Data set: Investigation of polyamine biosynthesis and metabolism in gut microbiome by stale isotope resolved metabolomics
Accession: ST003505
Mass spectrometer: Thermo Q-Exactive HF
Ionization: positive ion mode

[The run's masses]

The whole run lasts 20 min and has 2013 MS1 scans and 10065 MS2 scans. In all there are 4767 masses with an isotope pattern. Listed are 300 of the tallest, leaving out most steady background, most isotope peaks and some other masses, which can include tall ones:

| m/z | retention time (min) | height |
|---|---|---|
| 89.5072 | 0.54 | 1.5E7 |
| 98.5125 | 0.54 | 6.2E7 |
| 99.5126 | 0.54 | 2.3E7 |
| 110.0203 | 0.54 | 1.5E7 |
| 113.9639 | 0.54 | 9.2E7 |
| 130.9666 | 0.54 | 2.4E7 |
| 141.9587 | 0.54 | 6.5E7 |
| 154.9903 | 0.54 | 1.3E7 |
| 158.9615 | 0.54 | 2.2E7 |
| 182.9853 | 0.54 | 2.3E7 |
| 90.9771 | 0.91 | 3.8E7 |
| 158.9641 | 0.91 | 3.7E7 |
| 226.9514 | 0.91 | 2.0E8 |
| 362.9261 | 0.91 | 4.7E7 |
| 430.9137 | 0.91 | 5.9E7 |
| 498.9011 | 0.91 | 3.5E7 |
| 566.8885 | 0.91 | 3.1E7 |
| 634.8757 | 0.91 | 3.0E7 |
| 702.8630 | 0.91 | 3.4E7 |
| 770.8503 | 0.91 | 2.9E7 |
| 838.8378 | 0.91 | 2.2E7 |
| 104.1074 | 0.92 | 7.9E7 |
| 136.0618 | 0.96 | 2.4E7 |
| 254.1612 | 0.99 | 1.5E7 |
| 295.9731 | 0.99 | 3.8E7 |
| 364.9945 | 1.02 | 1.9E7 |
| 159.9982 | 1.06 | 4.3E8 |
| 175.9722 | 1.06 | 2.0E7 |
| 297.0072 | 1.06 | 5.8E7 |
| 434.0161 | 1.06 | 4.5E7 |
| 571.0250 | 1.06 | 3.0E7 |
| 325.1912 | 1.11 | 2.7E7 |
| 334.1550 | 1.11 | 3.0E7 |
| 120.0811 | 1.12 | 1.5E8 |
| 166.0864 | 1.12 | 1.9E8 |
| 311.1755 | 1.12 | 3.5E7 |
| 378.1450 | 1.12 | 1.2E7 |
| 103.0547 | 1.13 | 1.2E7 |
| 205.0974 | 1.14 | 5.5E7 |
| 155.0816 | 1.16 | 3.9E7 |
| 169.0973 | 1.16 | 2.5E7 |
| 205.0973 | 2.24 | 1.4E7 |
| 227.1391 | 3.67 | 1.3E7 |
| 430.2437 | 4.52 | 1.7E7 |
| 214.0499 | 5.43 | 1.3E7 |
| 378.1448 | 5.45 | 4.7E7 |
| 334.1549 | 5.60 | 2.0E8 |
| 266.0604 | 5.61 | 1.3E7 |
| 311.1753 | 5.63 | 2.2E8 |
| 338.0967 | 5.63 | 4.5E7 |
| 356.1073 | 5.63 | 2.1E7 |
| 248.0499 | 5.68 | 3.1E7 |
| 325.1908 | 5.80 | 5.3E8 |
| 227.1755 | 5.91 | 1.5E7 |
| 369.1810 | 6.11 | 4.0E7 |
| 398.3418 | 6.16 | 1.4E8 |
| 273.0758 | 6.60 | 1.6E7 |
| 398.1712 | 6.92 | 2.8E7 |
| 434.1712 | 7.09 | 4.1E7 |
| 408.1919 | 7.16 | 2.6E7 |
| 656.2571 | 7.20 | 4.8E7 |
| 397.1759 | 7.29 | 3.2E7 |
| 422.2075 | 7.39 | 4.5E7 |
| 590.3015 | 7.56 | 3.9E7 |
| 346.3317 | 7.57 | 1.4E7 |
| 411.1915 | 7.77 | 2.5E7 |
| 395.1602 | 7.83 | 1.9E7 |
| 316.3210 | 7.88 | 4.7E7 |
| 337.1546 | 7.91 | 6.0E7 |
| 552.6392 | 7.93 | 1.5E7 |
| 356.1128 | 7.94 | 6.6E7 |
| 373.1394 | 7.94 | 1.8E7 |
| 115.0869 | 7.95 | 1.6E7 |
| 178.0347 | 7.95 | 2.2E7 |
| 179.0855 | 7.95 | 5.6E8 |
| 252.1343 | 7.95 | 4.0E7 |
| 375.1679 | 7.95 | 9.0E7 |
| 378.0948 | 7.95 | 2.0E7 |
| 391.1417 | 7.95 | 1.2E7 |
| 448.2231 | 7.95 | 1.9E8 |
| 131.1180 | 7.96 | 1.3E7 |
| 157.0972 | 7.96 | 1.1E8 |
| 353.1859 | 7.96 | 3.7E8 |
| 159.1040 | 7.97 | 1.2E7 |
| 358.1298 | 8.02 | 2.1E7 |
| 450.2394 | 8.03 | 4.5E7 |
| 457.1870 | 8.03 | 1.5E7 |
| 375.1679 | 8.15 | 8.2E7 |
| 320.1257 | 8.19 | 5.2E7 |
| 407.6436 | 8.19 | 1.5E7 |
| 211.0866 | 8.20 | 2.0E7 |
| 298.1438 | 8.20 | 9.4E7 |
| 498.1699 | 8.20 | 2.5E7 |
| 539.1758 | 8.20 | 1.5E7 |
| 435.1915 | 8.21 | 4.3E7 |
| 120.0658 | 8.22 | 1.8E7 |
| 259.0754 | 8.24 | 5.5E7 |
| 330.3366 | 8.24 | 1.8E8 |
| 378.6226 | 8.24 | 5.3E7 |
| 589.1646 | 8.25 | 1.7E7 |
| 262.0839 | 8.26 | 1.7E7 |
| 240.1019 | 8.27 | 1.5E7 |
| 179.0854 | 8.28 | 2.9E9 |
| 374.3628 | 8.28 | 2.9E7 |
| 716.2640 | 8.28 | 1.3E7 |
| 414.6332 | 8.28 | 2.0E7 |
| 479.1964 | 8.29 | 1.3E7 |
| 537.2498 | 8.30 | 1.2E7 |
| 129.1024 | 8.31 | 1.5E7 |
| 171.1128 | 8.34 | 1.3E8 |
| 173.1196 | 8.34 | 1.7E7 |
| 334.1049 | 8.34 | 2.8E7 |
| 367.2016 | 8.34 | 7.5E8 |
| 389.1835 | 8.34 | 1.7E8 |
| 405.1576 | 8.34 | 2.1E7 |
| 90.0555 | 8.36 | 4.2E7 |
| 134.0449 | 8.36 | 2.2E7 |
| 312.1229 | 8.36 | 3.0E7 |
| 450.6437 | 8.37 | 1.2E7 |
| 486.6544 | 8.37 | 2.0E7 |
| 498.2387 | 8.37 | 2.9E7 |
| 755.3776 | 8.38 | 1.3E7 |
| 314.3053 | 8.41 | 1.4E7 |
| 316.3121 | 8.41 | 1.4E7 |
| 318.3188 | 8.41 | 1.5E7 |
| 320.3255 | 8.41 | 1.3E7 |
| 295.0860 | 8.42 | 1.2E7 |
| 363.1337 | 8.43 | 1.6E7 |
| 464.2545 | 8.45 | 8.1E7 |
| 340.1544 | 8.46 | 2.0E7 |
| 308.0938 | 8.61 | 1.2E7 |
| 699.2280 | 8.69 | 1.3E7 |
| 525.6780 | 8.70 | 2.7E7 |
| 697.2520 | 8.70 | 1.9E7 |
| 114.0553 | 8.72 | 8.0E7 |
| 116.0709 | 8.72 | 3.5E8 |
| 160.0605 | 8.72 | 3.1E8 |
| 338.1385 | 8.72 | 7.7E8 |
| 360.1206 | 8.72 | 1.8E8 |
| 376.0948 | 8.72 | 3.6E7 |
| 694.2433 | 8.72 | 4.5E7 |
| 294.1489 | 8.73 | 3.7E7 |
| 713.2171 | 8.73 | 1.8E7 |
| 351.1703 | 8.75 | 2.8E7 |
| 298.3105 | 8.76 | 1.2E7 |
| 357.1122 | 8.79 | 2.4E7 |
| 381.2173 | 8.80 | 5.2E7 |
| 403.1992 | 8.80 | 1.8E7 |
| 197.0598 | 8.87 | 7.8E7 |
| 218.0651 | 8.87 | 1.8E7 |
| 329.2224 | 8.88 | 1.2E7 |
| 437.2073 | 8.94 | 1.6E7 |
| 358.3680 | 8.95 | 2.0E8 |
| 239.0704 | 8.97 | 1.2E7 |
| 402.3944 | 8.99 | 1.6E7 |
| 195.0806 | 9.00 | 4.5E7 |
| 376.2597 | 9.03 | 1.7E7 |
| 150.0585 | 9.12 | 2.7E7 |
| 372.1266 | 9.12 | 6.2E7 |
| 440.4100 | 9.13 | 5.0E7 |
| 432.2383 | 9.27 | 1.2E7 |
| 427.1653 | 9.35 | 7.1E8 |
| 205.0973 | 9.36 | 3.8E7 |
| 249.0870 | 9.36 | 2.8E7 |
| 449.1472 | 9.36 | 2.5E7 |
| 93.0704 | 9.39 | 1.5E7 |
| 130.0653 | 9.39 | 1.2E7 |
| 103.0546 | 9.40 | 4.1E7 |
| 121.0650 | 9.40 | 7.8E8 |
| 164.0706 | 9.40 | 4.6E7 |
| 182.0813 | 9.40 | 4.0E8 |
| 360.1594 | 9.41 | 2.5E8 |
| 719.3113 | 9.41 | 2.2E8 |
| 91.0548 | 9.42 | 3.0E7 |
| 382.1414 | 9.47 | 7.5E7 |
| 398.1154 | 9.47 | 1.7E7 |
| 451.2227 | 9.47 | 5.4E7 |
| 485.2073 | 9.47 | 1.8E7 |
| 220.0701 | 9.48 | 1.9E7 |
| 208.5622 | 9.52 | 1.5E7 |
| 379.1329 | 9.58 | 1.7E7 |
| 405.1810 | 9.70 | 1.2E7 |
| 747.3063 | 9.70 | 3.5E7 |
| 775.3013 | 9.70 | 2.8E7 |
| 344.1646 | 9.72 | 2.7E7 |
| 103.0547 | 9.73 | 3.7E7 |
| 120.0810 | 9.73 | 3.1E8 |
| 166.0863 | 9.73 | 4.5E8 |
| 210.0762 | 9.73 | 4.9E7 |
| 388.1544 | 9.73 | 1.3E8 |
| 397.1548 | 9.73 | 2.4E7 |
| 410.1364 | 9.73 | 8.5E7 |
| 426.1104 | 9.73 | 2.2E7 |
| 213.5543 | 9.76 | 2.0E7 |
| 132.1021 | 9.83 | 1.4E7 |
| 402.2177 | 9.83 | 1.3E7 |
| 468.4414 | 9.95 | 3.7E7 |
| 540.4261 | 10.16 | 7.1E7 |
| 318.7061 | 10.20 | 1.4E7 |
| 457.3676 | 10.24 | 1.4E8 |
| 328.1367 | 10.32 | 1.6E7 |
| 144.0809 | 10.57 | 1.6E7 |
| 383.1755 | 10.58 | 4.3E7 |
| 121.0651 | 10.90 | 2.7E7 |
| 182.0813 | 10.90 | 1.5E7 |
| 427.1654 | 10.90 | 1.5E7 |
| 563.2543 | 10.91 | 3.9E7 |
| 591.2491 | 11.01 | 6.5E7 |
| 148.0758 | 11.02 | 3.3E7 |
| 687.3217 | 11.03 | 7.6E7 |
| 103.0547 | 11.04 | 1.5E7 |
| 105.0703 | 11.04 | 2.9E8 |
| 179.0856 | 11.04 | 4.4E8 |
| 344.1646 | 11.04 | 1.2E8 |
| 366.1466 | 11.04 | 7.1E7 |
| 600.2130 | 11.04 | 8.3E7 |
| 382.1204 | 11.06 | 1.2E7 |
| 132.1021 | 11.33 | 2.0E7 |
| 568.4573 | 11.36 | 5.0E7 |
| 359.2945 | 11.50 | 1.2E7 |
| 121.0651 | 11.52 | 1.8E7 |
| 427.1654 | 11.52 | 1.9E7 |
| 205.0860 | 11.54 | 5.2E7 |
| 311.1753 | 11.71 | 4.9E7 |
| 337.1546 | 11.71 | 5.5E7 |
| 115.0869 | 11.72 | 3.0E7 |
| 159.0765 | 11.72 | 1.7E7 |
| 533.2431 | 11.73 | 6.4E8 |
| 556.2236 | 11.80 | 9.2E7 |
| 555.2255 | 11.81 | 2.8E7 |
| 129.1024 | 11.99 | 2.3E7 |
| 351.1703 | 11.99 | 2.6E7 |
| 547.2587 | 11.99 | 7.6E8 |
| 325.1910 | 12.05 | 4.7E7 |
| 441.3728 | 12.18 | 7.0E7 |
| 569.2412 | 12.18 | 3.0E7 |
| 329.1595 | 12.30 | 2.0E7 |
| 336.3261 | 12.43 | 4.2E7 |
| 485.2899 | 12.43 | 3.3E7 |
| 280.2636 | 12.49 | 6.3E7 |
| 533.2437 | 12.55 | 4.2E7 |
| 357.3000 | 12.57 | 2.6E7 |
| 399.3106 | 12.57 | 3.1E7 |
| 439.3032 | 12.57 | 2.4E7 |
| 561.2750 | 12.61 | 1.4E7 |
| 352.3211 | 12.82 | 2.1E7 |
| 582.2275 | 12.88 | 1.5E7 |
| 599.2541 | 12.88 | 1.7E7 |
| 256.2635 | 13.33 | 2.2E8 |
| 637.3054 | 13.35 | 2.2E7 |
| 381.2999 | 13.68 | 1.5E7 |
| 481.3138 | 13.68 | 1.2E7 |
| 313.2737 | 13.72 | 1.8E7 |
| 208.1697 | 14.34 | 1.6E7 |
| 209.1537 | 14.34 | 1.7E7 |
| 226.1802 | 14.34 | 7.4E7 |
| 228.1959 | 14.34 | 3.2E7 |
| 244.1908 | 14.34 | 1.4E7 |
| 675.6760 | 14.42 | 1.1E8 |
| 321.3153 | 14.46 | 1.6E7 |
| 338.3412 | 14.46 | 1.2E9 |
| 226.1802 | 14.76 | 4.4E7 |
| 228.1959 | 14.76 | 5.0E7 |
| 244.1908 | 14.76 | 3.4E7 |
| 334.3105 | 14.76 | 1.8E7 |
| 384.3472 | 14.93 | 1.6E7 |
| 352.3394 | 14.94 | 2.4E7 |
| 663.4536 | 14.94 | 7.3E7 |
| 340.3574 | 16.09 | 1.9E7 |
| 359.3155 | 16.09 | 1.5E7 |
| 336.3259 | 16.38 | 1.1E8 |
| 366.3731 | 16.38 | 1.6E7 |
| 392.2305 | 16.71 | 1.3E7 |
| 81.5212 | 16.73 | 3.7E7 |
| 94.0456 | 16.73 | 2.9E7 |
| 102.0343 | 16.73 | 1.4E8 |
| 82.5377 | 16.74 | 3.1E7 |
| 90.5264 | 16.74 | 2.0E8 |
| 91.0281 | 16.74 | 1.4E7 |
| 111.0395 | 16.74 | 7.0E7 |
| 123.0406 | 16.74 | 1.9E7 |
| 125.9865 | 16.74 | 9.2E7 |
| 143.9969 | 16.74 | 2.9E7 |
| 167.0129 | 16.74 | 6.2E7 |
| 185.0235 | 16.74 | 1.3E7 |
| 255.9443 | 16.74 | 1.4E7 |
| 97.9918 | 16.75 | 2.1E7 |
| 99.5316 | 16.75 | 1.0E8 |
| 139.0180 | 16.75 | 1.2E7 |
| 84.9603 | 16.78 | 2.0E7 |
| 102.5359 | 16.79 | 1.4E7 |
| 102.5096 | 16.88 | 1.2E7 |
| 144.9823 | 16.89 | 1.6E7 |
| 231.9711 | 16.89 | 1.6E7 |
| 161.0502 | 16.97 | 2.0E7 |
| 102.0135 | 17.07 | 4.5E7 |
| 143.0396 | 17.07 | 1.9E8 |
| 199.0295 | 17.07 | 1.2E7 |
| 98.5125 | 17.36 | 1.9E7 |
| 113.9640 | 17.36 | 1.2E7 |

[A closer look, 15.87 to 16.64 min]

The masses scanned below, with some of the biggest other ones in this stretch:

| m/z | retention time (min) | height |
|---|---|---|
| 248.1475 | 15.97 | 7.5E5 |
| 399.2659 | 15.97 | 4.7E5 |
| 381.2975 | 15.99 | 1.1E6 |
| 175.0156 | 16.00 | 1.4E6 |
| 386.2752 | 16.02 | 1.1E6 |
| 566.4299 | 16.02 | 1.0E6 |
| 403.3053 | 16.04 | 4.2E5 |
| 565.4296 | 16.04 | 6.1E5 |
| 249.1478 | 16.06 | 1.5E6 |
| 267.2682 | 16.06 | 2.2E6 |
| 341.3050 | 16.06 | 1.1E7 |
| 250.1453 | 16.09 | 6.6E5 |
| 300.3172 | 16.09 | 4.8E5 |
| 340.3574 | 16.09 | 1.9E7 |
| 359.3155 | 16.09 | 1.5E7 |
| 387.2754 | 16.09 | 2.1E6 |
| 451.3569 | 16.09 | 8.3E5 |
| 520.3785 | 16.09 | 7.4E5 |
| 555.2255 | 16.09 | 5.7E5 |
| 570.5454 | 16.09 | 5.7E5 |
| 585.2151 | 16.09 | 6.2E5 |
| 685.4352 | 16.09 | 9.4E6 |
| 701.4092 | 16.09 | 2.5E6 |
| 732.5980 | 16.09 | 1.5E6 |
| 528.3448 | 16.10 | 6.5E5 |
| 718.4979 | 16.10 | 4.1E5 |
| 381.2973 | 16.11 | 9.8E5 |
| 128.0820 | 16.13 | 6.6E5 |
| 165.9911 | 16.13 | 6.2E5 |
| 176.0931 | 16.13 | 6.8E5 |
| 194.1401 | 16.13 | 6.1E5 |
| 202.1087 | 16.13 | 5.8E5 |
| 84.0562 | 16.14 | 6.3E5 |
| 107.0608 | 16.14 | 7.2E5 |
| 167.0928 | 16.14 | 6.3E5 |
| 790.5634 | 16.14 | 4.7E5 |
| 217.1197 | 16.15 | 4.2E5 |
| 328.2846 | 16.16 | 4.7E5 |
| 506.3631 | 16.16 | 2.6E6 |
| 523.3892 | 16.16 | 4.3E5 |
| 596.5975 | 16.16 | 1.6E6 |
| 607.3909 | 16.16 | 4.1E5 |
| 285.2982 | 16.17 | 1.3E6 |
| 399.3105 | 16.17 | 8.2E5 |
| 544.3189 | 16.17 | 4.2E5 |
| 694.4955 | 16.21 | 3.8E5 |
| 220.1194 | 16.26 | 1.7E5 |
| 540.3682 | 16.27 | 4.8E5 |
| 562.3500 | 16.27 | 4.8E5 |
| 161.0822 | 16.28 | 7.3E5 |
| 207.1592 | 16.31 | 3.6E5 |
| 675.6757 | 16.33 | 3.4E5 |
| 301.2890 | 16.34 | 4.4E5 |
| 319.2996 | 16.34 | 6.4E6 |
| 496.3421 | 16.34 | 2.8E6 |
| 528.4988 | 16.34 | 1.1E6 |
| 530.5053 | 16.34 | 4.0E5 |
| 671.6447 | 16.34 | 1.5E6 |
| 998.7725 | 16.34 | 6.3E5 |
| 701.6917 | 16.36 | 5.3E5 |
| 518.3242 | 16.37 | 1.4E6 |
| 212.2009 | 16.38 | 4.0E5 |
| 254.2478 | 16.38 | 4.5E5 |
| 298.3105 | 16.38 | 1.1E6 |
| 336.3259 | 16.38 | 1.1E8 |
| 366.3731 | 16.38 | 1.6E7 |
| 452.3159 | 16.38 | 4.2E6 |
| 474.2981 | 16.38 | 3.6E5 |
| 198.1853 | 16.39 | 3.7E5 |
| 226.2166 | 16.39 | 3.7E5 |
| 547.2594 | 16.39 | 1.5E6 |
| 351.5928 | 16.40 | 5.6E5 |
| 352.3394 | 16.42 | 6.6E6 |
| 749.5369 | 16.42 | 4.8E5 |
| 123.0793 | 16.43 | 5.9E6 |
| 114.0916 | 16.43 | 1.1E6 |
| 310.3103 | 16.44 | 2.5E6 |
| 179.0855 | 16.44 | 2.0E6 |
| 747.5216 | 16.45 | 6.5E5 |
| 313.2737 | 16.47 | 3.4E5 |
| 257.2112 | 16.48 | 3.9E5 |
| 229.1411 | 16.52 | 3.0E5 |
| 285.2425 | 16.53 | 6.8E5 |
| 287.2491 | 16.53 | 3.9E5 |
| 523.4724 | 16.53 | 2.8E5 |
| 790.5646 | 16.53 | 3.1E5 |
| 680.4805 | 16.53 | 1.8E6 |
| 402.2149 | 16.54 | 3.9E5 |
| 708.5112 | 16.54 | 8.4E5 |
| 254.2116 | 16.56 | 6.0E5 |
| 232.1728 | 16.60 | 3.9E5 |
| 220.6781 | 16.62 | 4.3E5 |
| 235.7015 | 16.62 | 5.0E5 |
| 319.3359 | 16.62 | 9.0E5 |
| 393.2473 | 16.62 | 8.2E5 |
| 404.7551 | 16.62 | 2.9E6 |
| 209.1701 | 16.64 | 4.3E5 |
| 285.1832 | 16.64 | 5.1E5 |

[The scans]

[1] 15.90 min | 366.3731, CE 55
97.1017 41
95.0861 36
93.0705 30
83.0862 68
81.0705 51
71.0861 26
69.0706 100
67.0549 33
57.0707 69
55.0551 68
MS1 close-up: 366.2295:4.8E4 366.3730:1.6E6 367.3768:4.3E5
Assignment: Ion C24H48NO+, likely [M+H]+ of C24H47NO; structure open. Confidence 0.87. Likely class: Fatty Acyls.
Peaks: m/z 97.1017 C7H13+ | m/z 95.0861 C7H11+ | m/z 93.0705 C7H9+ | m/z 83.0862 C6H11+ | m/z 81.0705 C6H9+ | m/z 71.0861 C5H11+ | m/z 69.0706 C5H9+ | m/z 67.0549 C5H7+ | m/z 57.0707 C4H9+ | m/z 55.0551 C4H7+

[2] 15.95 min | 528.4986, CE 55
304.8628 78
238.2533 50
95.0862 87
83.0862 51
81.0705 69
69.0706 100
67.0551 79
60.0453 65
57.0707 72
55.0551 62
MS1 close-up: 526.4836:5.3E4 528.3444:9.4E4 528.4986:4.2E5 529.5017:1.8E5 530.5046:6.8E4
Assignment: Likely the lipid Cer 32:0;O3 (C32H65NO4, [M+H]+). Confidence 0.75.
Peaks: m/z 238.2533 C16H32N+ | m/z 95.0862 C7H11+ | m/z 83.0862 C6H11+ | m/z 81.0705 C6H9+ | m/z 69.0706 C5H9+ | m/z 67.0551 C5H7+ | m/z 60.0453 C2H6NO+ | m/z 57.0707 C4H9+ | m/z 55.0551 C4H7+

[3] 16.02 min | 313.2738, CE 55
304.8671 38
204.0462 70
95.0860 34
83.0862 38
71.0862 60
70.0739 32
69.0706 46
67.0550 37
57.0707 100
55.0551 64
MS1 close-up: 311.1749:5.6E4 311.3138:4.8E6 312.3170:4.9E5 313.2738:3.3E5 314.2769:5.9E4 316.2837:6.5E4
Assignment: Ion C19H37O3+, likely [M+H]+ of C19H36O3; structure open. Confidence 0.78. Likely class: Fatty Acyls.
Peaks: m/z 95.0860 C7H11+ | m/z 83.0862 C6H11+ | m/z 71.0862 C5H11+ | m/z 69.0706 C5H9+ | m/z 67.0550 C5H7+ | m/z 57.0707 C4H9+ | m/z 55.0551 C4H7+
Ranked candidates for C19H36O3 [M+H]+: Methyl 10-oxooctadecanoate, CCCCCCCCC(=O)CCCCCCCCC(=O)OC, p=12% | other, p=88%

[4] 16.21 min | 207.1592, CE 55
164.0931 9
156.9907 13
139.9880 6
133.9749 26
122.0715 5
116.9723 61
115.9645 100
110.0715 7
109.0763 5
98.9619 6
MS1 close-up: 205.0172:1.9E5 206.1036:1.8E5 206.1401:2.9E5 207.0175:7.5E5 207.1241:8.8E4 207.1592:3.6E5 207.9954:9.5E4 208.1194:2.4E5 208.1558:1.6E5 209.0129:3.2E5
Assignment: Best ion formula, uncertain: C10H23O4+. This spectrum alone may not be enough to confirm it. Some main peaks are unassigned, so the spectrum may be mixed. The spectrum may be mixed.

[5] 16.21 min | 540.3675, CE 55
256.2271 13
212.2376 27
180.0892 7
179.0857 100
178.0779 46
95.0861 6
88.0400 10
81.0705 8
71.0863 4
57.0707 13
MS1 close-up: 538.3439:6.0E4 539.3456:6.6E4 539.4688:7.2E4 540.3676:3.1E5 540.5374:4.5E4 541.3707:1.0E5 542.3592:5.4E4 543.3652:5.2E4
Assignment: By mass alone: 95.0861 C7H11+, 88.0400 C3H6NO2+, 81.0705 C6H9+.

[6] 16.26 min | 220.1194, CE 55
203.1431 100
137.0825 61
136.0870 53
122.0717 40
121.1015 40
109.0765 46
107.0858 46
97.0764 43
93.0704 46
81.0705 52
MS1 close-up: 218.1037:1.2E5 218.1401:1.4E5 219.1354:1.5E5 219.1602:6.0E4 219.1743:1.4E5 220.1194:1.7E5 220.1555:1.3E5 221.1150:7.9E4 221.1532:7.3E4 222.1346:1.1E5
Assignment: Composition C10H14N5O+; not identified further. This ion alone may not settle the call. Confidence 0.95.
Peaks: m/z 137.0825 C6H9N4+ (C4H5NO lost) | m/z 136.0870 C7H10N3+ (C3H4N2O lost) | m/z 122.0717 C6H8N3+ (C4H6N2O lost) | m/z 109.0765 C6H9N2+ (C4H5N3O lost) | m/z 97.0764 C5H9N2+ (C5H5N3O lost) | m/z 93.0704 C7H9+ (C3H5N5O lost) | m/z 81.0705 C6H9+ (C4H5N5O lost)

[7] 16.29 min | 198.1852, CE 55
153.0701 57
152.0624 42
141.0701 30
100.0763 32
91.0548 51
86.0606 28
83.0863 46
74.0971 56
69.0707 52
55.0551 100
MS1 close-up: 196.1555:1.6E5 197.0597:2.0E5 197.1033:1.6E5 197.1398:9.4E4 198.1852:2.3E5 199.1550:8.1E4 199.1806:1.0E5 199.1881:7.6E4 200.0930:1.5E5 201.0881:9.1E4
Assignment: By mass alone: 100.0763 C5H10NO+, 86.0606 C4H8NO+, 83.0863 C6H11+, 74.0971 C4H12N+.

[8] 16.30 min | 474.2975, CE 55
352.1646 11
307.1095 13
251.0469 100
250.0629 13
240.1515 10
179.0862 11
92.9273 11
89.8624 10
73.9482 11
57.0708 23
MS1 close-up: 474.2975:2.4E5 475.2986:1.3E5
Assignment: Ion C29H41NNaO3+, likely [M+Na]+ of C29H41NO3; structure open. Confidence 0.87. Likely class: Fluorenes. This ion alone may not settle the call.
Peaks: m/z 240.1515 C17H20O+• | m/z 179.0862 C14H11+ | m/z 57.0708 C4H9+

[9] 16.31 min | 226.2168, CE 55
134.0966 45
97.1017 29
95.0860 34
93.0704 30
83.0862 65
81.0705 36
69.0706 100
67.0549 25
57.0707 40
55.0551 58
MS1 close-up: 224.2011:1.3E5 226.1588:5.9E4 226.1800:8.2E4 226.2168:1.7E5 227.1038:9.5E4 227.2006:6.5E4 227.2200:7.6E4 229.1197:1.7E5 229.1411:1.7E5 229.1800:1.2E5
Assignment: By mass alone: 97.1017 C7H13+, 95.0860 C7H11+, 83.0862 C6H11+, 81.0705 C6H9+, 69.0706 C5H9+, 67.0549 C5H7+.

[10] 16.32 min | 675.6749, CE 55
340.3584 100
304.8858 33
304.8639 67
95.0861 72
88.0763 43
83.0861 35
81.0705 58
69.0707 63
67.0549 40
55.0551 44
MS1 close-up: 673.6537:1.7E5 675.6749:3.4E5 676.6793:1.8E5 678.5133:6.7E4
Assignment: By mass alone: 95.0861 C7H11+, 88.0763 C4H10NO+, 83.0861 C6H11+, 81.0705 C6H9+, 67.0549 C5H7+.

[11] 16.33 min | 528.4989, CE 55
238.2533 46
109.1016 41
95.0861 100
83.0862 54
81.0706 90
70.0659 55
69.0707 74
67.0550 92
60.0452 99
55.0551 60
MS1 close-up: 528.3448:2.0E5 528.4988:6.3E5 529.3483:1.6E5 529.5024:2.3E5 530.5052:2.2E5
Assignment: Likely the lipid Cer 32:0;O3 (C32H65NO4, [M+H]+). Confidence 0.78.
Peaks: m/z 238.2533 C16H32N+ | m/z 109.1016 C8H13+ | m/z 95.0861 C7H11+ | m/z 83.0862 C6H11+ | m/z 81.0706 C6H9+ | m/z 70.0659 C4H8N+ | m/z 69.0707 C5H9+ | m/z 67.0550 C5H7+ | m/z 60.0452 C2H6NO+ | m/z 55.0551 C4H7+

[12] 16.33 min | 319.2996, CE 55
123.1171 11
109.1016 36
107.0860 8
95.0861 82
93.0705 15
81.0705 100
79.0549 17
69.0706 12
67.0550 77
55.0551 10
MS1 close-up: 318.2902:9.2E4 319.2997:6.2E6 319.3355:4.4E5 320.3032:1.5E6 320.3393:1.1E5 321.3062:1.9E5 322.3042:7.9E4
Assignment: Composition C22H39O+; not identified further. Confidence 1.00. Likely class: Fatty Acyls.
Peaks: m/z 123.1171 C9H15+ (C13H24O lost) | m/z 109.1016 C8H13+ | m/z 107.0860 C8H11+ | m/z 95.0861 C7H11+ | m/z 93.0705 C7H9+ | m/z 81.0705 C6H9+ | m/z 79.0549 C6H7+ | m/z 69.0706 C5H9+ | m/z 67.0550 C5H7+ | m/z 55.0551 C4H7+

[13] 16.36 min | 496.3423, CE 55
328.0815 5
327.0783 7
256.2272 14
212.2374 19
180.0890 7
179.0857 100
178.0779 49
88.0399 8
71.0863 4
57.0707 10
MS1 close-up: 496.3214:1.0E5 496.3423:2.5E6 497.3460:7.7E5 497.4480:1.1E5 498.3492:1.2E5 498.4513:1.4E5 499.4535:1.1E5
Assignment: Ion C31H46NO4+, likely [M+H]+ of C31H45NO4; structure open. Confidence 0.95. Likely class: Fluorenes.
Peaks: m/z 256.2272 C15H30NO2+ | m/z 212.2374 C14H30N+ | m/z 179.0857 C14H11+ | m/z 178.0779 C14H10+• | m/z 88.0399 C3H6NO2+ | m/z 57.0707 C4H9+

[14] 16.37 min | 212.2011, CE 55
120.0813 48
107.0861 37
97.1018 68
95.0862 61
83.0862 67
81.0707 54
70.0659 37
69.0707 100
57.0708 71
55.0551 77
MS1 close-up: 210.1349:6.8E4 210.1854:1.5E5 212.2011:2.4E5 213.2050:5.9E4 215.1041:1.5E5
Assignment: Composition C13H26NO+; not identified further. Confidence 1.00.
Peaks: m/z 107.0861 C8H11+ | m/z 97.1018 C7H13+ (C6H13NO lost) | m/z 95.0862 C7H11+ (C6H15NO lost) | m/z 83.0862 C6H11+ (C7H15NO lost) | m/z 81.0707 C6H9+ (C7H17NO lost) | m/z 70.0659 C4H8N+ (C9H18O lost) | m/z 69.0707 C5H9+ (C8H17NO lost) | m/z 57.0708 C4H9+ (C9H17NO lost) | m/z 55.0551 C4H7+ (C9H19NO lost)

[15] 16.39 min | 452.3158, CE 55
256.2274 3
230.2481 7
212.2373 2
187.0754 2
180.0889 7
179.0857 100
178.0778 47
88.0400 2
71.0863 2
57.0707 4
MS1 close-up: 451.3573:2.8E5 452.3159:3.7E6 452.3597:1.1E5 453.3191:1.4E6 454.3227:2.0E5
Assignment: Appears at about the same time as scan 8, and together they fit one molecule, C29H41NO3, as [M+Na]+ there and [M+H]+ here. That would make the ion C29H42NO3+.
Peaks: m/z 230.2481 C14H32NO+ | m/z 179.0857 C14H11+ | m/z 178.0778 C14H10+•

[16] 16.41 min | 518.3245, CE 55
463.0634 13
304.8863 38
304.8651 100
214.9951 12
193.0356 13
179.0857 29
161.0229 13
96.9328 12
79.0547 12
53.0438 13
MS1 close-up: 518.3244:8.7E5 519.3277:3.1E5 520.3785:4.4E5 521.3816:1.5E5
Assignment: Appears at about the same time as scan 13, and together they fit one molecule, C31H45NO4, as [M+H]+ there and [M+Na]+ here. The ion is then C31H45NNaO4+.

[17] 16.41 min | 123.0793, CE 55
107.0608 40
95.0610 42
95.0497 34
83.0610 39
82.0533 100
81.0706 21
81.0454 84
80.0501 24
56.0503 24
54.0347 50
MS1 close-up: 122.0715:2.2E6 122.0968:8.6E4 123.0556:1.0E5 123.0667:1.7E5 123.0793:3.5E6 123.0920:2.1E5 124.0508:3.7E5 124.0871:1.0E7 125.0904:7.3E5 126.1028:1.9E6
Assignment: By mass alone: 107.0608 C6H7N2+, 95.0610 C5H7N2+, 95.0497 C6H7O+, 83.0610 C4H7N2+, 81.0706 C6H9+, 81.0454 C4H5N2+, 80.0501 C5H6N+.

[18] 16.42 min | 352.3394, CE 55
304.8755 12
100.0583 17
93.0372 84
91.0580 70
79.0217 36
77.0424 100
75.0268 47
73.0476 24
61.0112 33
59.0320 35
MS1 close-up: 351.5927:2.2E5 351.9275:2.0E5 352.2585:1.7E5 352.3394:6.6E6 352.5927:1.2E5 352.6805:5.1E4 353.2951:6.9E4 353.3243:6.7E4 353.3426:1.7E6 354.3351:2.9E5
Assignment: Not annotated.

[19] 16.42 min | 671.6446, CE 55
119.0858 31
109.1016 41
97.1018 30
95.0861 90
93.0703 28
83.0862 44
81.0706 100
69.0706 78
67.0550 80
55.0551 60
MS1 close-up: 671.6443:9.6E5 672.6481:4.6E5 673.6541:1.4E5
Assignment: Tentatively the lipid FA 22:2 amide (C22H41NO, [2M+H]+). This ion alone may not settle the call. Confidence 0.58.
Peaks: m/z 119.0858 C9H11+ | m/z 109.1016 C8H13+ | m/z 97.1018 C7H13+ | m/z 95.0861 C7H11+ | m/z 93.0703 C7H9+ | m/z 83.0862 C6H11+ | m/z 81.0706 C6H9+ | m/z 69.0706 C5H9+ | m/z 67.0550 C5H7+ | m/z 55.0551 C4H7+

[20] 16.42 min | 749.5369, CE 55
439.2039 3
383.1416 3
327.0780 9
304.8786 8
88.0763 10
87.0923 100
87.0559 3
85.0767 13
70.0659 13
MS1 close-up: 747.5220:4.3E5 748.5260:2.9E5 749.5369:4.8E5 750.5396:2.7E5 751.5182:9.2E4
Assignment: By mass alone: 88.0763 C4H10NO+, 87.0923 C4H11N2+, 85.0767 C4H9N2+, 70.0659 C4H8N+. Formula candidates: C39H79N2O7P2+ 0.11.

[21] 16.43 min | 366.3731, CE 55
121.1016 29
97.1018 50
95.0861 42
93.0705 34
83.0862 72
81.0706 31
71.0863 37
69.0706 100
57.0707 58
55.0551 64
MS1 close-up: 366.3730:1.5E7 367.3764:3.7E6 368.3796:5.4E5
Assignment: Ion C24H48NO+, likely [M+H]+ of C24H47NO; structure open. Confidence 0.92. Likely class: Fatty Acyls.
Peaks: m/z 121.1016 C9H13+ | m/z 97.1018 C7H13+ | m/z 95.0861 C7H11+ | m/z 93.0705 C7H9+ | m/z 83.0862 C6H11+ | m/z 81.0706 C6H9+ | m/z 71.0863 C5H11+ | m/z 69.0706 C5H9+ | m/z 57.0707 C4H9+ | m/z 55.0551 C4H7+

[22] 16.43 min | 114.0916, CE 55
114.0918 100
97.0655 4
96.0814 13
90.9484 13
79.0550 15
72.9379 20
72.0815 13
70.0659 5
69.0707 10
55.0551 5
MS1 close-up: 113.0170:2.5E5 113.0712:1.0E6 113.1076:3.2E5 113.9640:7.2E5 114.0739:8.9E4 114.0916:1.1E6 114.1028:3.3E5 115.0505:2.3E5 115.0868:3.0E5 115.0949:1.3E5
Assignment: Ion C6H12NO+, likely [M+H]+ of C6H11NO; structure open. Confidence 0.73. The spectrum may be mixed.
Peaks: m/z 114.0918 C6H12NO+ (precursor) | m/z 97.0655 C6H9O+ (NH3 lost) | m/z 96.0814 C6H10N+ (H2O lost) | m/z 79.0550 C6H7+ (H2O + NH3 lost) | m/z 72.0815 C4H10N+ (C2H2O lost) | m/z 70.0659 C4H8N+ (C2H4O lost) | m/z 69.0707 C5H9+ (CH3NO lost) | m/z 55.0551 C4H7+ (C2H5NO lost)
Ranked candidates: Caprolactam, OC1=NCCCCC1 as [M+H]+, p=32% | Aminocaproic acid, NCCCCCC(=O)O as [M+H-H2O]+, p=4% | other, p=64%

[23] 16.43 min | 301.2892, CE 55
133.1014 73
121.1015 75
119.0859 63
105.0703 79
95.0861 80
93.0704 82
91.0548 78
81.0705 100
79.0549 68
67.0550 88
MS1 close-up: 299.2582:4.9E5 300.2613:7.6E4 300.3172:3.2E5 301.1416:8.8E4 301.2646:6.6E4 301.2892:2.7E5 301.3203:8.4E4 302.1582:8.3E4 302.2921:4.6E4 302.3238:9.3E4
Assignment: Composition C22H37+; not identified further. Confidence 0.97.
Peaks: m/z 133.1014 C10H13+ (C12H24 lost) | m/z 121.1015 C9H13+ (C13H24 lost) | m/z 119.0859 C9H11+ (C13H26 lost) | m/z 105.0703 C8H9+ (C14H28 lost) | m/z 95.0861 C7H11+ | m/z 93.0704 C7H9+ | m/z 91.0548 C7H7+ | m/z 81.0705 C6H9+ | m/z 79.0549 C6H7+ | m/z 67.0550 C5H7+

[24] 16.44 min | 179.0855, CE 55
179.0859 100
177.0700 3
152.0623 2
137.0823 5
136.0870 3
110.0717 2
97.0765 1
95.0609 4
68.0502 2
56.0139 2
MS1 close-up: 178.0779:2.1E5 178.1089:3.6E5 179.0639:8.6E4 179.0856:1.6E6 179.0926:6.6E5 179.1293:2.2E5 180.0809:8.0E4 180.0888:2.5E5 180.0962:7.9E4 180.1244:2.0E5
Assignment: Composition C14H11+; not identified further. A better scan would help confirm this.

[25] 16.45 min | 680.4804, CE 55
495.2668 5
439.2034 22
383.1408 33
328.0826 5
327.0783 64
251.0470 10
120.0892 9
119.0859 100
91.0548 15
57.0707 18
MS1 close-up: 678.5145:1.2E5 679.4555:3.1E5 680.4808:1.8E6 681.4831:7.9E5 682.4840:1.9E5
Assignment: Ion C42H67NO4P+, likely [M+NH4]+ of C42H63O4P; structure open. Confidence 0.80. Likely class: Organic phosphoric acids and derivatives.
Peaks: m/z 495.2668 C30H40O4P+ (C12H27N lost) | m/z 251.0470 C12H12O4P+ | m/z 119.0859 C9H11+ | m/z 91.0548 C7H7+ | m/z 57.0707 C4H9+
Ranked candidates for C42H63O4P [M+NH4]+: Tris(2,4-di-tert-butylphenyl)phosphate, CC(C)(C)c1ccc(OP(=O)(Oc2ccc(C(C)(C)C)cc2C(C)(C)C)Oc2ccc(C(C)(C)C)cc2C(C)(C)C)c(C(C)(C)C)c1, p=24% | tris[2-(2,4,4-trimethylpentan-2-yl)phenyl] phosphate, CC(C)(C)CC(C)(C)c1ccccc1OP(=O)(Oc1ccccc1C(C)(C)CC(C)(C)C)Oc1ccccc1C(C)(C)CC(C)(C)C, p=4% | tris[4-(2,4,4-trimethylpentan-2-yl)phenyl] phosphate, CC(C)(C)CC(C)(C)c1ccc(OP(=O)(Oc2ccc(C(C)(C)CC(C)(C)C)cc2)Oc2ccc(C(C)(C)CC(C)(C)C)cc2)cc1, p=3% | other, p=69%

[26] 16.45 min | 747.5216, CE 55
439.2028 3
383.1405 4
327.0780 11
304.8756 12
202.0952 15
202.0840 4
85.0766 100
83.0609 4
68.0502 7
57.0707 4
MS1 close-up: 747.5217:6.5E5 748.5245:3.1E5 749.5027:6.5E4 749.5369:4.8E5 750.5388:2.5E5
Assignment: By mass alone: 85.0766 C4H9N2+, 68.0502 C4H6N+. Formula candidates: C35H75N2O14+ 0.11.

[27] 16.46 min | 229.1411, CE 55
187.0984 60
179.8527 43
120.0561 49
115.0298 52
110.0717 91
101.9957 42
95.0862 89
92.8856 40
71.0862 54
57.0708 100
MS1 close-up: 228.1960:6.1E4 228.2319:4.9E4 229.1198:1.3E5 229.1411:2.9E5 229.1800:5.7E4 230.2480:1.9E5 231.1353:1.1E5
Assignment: Best ion formula, uncertain: C10H22NaO4+. This spectrum alone may not be enough to confirm it.

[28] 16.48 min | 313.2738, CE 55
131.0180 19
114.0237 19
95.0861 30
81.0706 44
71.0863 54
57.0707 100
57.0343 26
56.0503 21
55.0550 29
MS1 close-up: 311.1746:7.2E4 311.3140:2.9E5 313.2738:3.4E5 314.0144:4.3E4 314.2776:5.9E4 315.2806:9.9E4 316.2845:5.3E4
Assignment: Tentatively the lipid MG 16:0 (C19H38O4, [M+H-H2O]+). Confidence 0.58.
Peaks: m/z 95.0861 C7H11+ | m/z 81.0706 C6H9+ | m/z 71.0863 C5H11+ | m/z 57.0707 C4H9+ | m/z 57.0343 C3H5O+ | m/z 55.0550 C4H7+

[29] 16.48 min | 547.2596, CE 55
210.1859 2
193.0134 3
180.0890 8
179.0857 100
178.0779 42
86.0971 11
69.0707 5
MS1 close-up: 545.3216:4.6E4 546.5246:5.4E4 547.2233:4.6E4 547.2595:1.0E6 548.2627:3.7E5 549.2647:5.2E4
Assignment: Best ion formula, uncertain: C35H35N2O4+. Confidence 0.87.
Peaks: m/z 179.0857 C14H11+ | m/z 178.0779 C14H10+• | m/z 86.0971 C5H12N+ | m/z 69.0707 C5H9+

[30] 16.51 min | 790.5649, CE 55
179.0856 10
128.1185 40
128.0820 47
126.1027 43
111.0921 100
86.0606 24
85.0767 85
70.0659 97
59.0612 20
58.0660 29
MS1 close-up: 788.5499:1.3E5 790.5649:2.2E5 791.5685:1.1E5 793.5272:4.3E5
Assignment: By mass alone: 128.1185 C6H14N3+, 128.0820 C5H10N3O+, 126.1027 C6H12N3+, 111.0921 C6H11N2+, 86.0606 C4H8NO+, 85.0767 C4H9N2+, 70.0659 C4H8N+. Commonly read as 70.0659 (proline immonium), though other structures fit.

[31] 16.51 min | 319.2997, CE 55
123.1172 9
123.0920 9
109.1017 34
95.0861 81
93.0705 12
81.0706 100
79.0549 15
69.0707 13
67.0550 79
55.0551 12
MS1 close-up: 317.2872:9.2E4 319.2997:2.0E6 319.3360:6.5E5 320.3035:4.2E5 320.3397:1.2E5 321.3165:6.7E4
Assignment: Appears at about the same time as scan 19, and together they fit one molecule, C22H41NO, as [2M+H]+ there and [M+H-NH3]+ here. That would make the ion C22H39O+.
Peaks: m/z 123.1172 C9H15+ (C13H24O lost) | m/z 109.1017 C8H13+ | m/z 95.0861 C7H11+ | m/z 93.0705 C7H9+ | m/z 81.0706 C6H9+ | m/z 79.0549 C6H7+ | m/z 69.0707 C5H9+ | m/z 67.0550 C5H7+ | m/z 55.0551 C4H7+

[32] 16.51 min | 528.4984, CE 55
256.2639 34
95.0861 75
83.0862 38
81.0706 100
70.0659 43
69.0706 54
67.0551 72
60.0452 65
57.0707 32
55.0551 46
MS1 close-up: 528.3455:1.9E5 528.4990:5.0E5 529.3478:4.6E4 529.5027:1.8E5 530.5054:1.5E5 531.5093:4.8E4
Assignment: Likely the lipid Cer 32:0;O3 (C32H65NO4, [M+H]+). Confidence 0.77.
Peaks: m/z 256.2639 C16H34NO+ | m/z 95.0861 C7H11+ | m/z 83.0862 C6H11+ | m/z 81.0706 C6H9+ | m/z 70.0659 C4H8N+ | m/z 69.0706 C5H9+ | m/z 67.0551 C5H7+ | m/z 60.0452 C2H6NO+ | m/z 57.0707 C4H9+ | m/z 55.0551 C4H7+

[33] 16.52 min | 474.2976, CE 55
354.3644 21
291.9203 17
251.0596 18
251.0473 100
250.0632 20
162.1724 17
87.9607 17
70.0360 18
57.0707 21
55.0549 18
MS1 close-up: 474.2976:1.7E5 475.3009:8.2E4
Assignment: Ion C29H41NNaO3+, likely [M+Na]+ of C29H41NO3; structure open. Confidence 0.88. Likely class: Fluorenes. This ion alone may not settle the call.
Peaks: m/z 57.0707 C4H9+ | m/z 55.0549 C4H7+

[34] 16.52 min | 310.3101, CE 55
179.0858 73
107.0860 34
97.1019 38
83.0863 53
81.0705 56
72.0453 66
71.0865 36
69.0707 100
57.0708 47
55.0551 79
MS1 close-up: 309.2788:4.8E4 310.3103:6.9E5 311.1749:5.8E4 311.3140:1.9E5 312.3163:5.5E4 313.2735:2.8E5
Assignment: Best ion formula, uncertain: C20H40NO+. A better scan would help confirm this. Confidence 0.86.
Peaks: m/z 107.0860 C8H11+ | m/z 97.1019 C7H13+ | m/z 83.0863 C6H11+ | m/z 81.0705 C6H9+ | m/z 72.0453 C3H6NO+ | m/z 71.0865 C5H11+ | m/z 69.0707 C5H9+ | m/z 57.0708 C4H9+ | m/z 55.0551 C4H7+

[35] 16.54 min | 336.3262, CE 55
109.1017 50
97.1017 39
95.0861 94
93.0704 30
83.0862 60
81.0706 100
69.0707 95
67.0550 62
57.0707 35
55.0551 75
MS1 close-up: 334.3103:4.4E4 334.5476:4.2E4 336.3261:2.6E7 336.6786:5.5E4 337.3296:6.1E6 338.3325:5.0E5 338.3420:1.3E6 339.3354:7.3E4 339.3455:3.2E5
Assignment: Appears at about the same time as scan 19, and together they fit one molecule, C22H41NO, as [2M+H]+ there and [M+H]+ here. Tentatively the lipid FA 22:2 amide (C22H41NO, [M+H]+). Confidence 0.90.
Peaks: m/z 109.1017 C8H13+ | m/z 97.1017 C7H13+ | m/z 95.0861 C7H11+ | m/z 93.0704 C7H9+ | m/z 83.0862 C6H11+ | m/z 81.0706 C6H9+ | m/z 69.0707 C5H9+ | m/z 67.0550 C5H7+ | m/z 57.0707 C4H9+ | m/z 55.0551 C4H7+

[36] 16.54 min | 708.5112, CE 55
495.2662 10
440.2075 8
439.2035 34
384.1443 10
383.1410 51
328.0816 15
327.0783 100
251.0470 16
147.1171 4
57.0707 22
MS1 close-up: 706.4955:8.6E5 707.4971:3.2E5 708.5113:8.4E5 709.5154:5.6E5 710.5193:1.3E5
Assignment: Best ion formula, uncertain: C44H71NO4P+.

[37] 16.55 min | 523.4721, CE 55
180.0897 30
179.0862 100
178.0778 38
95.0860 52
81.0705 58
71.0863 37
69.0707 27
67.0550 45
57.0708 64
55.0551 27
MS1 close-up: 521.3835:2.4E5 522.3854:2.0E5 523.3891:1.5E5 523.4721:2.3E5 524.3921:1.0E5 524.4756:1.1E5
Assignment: By mass alone: 95.0860 C7H11+, 81.0705 C6H9+, 71.0863 C5H11+, 67.0550 C5H7+.

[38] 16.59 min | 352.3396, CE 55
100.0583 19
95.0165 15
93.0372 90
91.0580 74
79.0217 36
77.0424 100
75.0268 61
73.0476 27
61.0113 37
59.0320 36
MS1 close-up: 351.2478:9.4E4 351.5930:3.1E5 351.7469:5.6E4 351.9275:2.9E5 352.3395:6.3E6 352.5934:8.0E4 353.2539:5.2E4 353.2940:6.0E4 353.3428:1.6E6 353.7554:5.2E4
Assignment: No annotation.

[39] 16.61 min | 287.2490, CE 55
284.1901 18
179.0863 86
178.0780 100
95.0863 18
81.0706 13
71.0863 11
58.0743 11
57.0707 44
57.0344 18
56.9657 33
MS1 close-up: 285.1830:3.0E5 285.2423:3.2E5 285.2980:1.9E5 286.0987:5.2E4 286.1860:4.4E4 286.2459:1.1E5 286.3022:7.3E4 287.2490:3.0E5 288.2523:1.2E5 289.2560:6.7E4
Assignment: By mass alone: 95.0863 C7H11+, 81.0706 C6H9+, 71.0863 C5H11+.

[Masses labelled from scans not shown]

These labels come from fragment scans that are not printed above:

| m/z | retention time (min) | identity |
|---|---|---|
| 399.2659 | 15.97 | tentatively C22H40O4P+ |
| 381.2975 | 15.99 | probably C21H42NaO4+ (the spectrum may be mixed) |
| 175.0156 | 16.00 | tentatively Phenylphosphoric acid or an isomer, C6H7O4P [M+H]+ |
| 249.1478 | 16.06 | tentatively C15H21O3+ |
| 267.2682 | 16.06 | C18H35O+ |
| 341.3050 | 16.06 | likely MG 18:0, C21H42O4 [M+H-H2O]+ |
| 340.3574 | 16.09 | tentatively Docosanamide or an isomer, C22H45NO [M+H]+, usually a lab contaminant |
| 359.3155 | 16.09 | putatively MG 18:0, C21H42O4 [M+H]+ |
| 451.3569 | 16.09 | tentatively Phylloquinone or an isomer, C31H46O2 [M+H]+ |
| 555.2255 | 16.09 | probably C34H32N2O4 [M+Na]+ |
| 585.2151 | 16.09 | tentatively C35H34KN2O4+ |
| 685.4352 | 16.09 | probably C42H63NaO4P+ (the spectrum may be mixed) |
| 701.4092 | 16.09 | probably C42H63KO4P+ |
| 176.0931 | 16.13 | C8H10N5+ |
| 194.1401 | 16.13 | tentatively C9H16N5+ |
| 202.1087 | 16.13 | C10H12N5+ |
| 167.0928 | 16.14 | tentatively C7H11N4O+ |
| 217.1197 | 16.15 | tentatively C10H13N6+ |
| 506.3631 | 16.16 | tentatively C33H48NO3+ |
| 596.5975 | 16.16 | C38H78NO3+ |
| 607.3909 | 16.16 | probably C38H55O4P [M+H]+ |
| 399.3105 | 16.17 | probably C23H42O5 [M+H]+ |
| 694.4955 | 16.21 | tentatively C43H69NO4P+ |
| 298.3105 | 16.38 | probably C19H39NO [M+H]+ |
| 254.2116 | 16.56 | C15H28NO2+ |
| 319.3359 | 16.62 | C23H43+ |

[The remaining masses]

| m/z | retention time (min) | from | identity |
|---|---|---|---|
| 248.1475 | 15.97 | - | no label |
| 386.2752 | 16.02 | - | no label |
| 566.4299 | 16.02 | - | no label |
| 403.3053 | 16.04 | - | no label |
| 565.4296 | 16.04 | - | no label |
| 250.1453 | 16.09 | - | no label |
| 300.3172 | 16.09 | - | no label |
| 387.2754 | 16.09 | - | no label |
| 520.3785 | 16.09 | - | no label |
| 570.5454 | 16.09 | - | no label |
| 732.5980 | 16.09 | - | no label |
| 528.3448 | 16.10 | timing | probably [M+Na]+ of the molecule that gives 506.3631 (tentatively C33H47NO3) |
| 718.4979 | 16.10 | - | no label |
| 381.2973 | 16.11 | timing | probably [M+Na]+ of the molecule that gives 359.3155 (putatively MG 18:0) |
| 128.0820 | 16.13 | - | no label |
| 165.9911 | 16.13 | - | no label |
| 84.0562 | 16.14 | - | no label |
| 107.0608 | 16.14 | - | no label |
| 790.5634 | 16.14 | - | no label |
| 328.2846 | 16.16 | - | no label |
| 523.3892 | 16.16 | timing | probably [M+NH4]+ of the molecule that gives 506.3631 (tentatively C33H47NO3) |
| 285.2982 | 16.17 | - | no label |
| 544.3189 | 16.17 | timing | probably [M+K]+ of the molecule that gives 506.3631 (tentatively C33H47NO3) |
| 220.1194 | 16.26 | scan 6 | probably C10H14N5O+ |
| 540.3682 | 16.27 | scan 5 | no label |
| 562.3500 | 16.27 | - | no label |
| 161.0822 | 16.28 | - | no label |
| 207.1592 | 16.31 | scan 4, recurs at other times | tentatively C10H23O4+ (the spectrum may be mixed) (perhaps background, or a peak's tail) |
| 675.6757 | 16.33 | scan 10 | no label |
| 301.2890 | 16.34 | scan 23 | C22H37+ |
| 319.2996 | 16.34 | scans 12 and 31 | probably C22H40O2 [M+H-H2O]+ |
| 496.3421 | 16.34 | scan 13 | probably C31H45NO4 [M+H]+ |
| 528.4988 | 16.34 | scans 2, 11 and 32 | likely Cer 32:0;O3, C32H65NO4 [M+H]+ |
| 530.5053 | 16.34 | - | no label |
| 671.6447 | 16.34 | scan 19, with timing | probably [2M+H]+ of the molecule that gives 336.3259 (tentatively FA 22:2 amide), usually a lab contaminant |
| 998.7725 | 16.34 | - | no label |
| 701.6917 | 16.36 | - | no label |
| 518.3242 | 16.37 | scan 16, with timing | probably [M+Na]+ of the molecule that gives 496.3421 (C31H45NO4) |
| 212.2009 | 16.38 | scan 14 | C13H26NO+ |
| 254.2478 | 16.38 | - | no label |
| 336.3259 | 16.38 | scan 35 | tentatively FA 22:2 amide, C22H41NO [M+H]+, usually a lab contaminant |
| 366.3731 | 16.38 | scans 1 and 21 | probably C24H47NO [M+H]+ |
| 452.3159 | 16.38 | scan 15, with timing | probably [M+H]+ of the molecule that gives 474.2981 (C29H41NO3) |
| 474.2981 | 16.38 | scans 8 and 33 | probably C29H41NO3 [M+Na]+ |
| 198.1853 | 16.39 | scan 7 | no label |
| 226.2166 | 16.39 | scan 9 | no label |
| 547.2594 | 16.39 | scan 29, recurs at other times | tentatively C35H35N2O4+ (perhaps background, or a peak's tail) |
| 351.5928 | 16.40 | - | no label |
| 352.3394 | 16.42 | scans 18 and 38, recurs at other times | no label (perhaps background, or a peak's tail) |
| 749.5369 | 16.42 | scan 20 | no label |
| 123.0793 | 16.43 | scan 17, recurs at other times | no label (perhaps background, or a peak's tail) |
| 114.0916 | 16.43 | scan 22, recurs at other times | probably C6H11NO [M+H]+ (the spectrum may be mixed) (perhaps background, or a peak's tail) |
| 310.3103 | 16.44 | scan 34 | tentatively C20H40NO+ |
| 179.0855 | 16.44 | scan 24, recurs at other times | probably C14H11+ (perhaps background, or a peak's tail) |
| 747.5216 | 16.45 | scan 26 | no label |
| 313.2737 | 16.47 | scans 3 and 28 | tentatively MG 16:0, C19H38O4 [M+H-H2O]+ |
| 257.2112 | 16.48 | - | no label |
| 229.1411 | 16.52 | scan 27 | tentatively C10H22NaO4+ |
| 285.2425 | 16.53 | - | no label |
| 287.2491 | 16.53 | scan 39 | no label |
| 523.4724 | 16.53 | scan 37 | no label |
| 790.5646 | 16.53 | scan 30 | no label |
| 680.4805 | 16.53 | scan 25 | probably C42H63O4P [M+NH4]+ |
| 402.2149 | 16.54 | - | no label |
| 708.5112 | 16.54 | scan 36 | tentatively C44H71NO4P+ |
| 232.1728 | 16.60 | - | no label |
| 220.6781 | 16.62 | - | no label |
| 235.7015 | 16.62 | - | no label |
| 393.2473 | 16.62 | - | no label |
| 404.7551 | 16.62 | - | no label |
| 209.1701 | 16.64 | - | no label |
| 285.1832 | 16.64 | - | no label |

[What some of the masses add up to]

- At 16.09 min, 2 masses probably come from one molecule, putatively MG 18:0 (C21H42O4): 359.3155 [M+H]+ and 381.2973 [M+Na]+.
- At 16.16 min, 4 masses probably come from one molecule, C33H47NO3: 506.3631 [M+H]+, 528.3448 [M+Na]+, 523.3892 [M+NH4]+ and 544.3189 [M+K]+.
- At 16.34 min, 2 masses probably come from one molecule, C31H45NO4: 496.3421 [M+H]+ and 518.3242 [M+Na]+.
- At 16.38 min, 2 masses probably come from one molecule, tentatively FA 22:2 amide (C22H41NO), usually a lab contaminant: 336.3259 [M+H]+ and 671.6447 [2M+H]+.
- At 16.38 min, 2 masses probably come from one molecule, C29H41NO3: 474.2981 [M+Na]+ and 452.3159 [M+H]+.